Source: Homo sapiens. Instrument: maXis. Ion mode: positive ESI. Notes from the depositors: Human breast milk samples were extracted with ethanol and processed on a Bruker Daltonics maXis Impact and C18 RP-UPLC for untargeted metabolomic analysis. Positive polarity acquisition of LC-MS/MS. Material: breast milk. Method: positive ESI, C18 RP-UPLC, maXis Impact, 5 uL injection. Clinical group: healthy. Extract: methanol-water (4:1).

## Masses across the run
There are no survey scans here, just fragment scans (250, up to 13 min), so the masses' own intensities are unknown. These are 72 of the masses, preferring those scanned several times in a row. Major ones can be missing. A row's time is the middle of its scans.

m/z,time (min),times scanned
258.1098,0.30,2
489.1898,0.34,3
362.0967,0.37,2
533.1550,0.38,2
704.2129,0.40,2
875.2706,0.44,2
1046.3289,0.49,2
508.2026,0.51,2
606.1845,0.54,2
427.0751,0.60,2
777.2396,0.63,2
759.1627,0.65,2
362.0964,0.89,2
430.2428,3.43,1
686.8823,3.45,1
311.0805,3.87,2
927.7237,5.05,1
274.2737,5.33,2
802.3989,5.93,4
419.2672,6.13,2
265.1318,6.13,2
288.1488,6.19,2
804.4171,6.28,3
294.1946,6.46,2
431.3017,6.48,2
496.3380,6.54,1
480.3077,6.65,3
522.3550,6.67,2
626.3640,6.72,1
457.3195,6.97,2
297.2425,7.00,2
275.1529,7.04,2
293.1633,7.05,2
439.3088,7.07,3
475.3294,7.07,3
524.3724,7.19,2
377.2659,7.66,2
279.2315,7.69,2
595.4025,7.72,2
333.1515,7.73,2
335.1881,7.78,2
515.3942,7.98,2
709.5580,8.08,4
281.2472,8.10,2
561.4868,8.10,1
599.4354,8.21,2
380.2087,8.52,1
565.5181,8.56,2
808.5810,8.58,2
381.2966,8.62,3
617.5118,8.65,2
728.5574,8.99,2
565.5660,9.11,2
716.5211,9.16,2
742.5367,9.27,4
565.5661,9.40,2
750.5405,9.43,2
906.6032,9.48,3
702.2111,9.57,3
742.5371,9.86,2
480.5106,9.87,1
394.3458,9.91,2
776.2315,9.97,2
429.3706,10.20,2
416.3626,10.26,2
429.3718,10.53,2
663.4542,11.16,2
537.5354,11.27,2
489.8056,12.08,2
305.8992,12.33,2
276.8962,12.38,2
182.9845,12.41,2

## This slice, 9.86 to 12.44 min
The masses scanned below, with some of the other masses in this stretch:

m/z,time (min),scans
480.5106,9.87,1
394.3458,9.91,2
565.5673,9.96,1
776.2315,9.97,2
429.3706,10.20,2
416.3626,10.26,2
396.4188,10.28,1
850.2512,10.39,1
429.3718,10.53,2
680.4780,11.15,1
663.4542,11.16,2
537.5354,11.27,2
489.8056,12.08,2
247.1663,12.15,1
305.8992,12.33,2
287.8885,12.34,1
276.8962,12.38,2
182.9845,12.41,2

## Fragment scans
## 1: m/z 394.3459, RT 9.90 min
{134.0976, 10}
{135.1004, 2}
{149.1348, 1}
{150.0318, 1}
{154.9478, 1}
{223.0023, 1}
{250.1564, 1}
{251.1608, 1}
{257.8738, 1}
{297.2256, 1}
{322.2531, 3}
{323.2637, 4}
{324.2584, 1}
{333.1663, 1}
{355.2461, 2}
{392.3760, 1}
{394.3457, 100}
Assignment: Tentative composition C28H44N+. A better scan would help confirm this.

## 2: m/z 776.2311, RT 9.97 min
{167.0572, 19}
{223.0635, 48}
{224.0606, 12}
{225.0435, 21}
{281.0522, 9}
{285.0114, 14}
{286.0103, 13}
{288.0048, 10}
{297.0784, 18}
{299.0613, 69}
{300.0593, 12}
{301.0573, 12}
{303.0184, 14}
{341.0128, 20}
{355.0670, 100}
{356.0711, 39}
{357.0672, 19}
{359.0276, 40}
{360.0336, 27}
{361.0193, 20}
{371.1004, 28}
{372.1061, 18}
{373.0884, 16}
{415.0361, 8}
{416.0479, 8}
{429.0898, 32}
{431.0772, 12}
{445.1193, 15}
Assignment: Likely siloxane background ion. (p = 0.95)

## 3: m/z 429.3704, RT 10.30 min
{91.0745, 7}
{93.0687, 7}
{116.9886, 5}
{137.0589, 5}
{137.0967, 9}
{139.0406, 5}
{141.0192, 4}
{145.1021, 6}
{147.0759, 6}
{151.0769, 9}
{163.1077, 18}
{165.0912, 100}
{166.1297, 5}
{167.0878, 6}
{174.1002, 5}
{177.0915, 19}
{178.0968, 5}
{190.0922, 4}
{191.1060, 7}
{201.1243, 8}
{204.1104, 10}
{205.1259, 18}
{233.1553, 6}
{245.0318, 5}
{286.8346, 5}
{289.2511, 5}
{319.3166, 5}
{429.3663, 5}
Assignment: The ion is C29H49O2+. A better scan would help confirm this. (p = 0.95).
Peaks: 91.0745 C4H11O2+; 137.0589 C8H9O2+; 137.0967 C9H13O+; 165.0912 C10H13O2+; 177.0915 C11H13O2+; 191.1060 C12H15O2+; 289.2511 C20H33O+

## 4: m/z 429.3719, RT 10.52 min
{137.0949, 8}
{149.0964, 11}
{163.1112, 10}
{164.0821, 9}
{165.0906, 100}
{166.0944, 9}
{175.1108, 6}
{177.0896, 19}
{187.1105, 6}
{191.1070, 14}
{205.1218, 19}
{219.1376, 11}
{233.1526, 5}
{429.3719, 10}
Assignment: Likely formula C29H48O2 ([M+H]+, ion C29H49O2+). (p = 0.74). Class: Prenol lipids.
Peaks: 149.0964 C10H13O+; 163.1112 C11H15O+; 165.0906 C10H13O2+; 175.1108 C12H15O+; 191.1070 C12H15O2+; 205.1218 C13H17O2+; 219.1376 C14H19O2+; 233.1526 C15H21O2+; 429.3719 C29H49O2+ (precursor)

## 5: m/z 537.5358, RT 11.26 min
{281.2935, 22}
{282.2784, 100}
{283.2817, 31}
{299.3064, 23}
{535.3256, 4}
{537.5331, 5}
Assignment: [M+H]+ of C34H68N2O2; a weak lead is N-[2-(hexadecanoylamino)ethyl]hexadecanamide, CCCCCCCCCCCCCCCC(=O)NCCNC(=O)CCCCCCCCCCCCCCC or something close to it. (p = 0.67). Class: Fatty Acyls.
Peaks: 281.2935 C18H37N2+; 282.2784 C18H36NO+; 299.3064 C18H39N2O+; 537.5331 C34H69N2O2+ (precursor)

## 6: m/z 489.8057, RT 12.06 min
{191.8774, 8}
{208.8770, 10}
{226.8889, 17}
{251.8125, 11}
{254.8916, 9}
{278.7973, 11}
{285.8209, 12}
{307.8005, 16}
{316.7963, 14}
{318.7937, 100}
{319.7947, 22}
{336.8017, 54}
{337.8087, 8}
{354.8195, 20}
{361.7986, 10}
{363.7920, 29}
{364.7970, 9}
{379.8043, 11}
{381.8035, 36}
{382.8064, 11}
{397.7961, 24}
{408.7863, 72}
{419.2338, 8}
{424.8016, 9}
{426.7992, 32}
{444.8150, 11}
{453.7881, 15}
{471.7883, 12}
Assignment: Likely inorganic or metal-containing ion. (p = 0.80)

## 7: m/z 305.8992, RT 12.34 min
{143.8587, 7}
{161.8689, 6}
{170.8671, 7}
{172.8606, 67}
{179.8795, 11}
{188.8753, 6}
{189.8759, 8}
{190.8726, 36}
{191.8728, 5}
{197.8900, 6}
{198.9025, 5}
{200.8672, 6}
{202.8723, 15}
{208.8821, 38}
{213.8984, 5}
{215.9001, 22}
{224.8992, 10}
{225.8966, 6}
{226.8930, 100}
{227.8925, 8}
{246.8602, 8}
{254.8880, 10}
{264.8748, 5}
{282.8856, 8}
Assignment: Likely inorganic or metal-containing ion. (p = 0.80)

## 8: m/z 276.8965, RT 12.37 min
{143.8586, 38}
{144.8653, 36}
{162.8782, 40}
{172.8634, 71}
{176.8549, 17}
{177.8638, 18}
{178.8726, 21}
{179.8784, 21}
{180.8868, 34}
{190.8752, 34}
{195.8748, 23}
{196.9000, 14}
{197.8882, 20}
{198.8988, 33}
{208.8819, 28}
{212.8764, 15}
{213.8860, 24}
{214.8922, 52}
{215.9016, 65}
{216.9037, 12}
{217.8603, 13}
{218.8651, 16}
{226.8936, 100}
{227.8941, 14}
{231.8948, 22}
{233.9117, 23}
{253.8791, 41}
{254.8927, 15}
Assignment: Likely inorganic or metal-containing ion. (p = 0.80)

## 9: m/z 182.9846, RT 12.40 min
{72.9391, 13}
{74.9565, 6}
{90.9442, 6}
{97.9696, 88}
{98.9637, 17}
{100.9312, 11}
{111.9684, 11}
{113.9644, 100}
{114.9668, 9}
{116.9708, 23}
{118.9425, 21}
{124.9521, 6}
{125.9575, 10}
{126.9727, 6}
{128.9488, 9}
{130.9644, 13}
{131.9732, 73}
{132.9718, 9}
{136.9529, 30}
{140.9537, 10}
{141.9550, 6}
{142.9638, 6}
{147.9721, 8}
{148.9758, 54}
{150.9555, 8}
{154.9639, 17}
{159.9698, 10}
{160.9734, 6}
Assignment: Likely inorganic or metal-containing ion. (p = 0.80)

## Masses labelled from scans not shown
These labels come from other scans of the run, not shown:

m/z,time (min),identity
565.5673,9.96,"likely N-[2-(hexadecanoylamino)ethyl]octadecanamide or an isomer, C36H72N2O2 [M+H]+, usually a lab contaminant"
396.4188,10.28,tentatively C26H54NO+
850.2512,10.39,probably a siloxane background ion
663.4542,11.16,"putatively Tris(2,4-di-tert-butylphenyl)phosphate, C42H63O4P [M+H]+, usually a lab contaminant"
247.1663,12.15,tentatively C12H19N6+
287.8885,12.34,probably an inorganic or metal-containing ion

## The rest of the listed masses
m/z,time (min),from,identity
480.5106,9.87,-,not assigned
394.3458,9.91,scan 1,tentatively C28H44N+
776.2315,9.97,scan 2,probably a siloxane background ion
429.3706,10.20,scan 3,probably C29H49O2+
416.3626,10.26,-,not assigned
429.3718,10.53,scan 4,probably C29H48O2 [M+H]+
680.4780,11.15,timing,"probably [M+NH4]+ of the molecule that gives 663.4542 (putatively Tris(2,4-di-tert-butylphenyl)phosphate), usually a lab contaminant"
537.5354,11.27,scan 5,"tentatively N-[2-(hexadecanoylamino)ethyl]hexadecanamide or an isomer, C34H68N2O2 [M+H]+, usually a lab contaminant"
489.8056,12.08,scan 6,probably an inorganic or metal-containing ion
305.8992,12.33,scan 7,probably an inorganic or metal-containing ion
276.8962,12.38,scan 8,probably an inorganic or metal-containing ion
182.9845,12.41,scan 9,probably an inorganic or metal-containing ion

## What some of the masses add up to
- At 11.16 min, 2 masses probably come from one molecule, putatively Tris(2,4-di-tert-butylphenyl)phosphate (C42H63O4P), usually a lab contaminant: 663.4542 [M+H]+ and 680.4780 [M+NH4]+.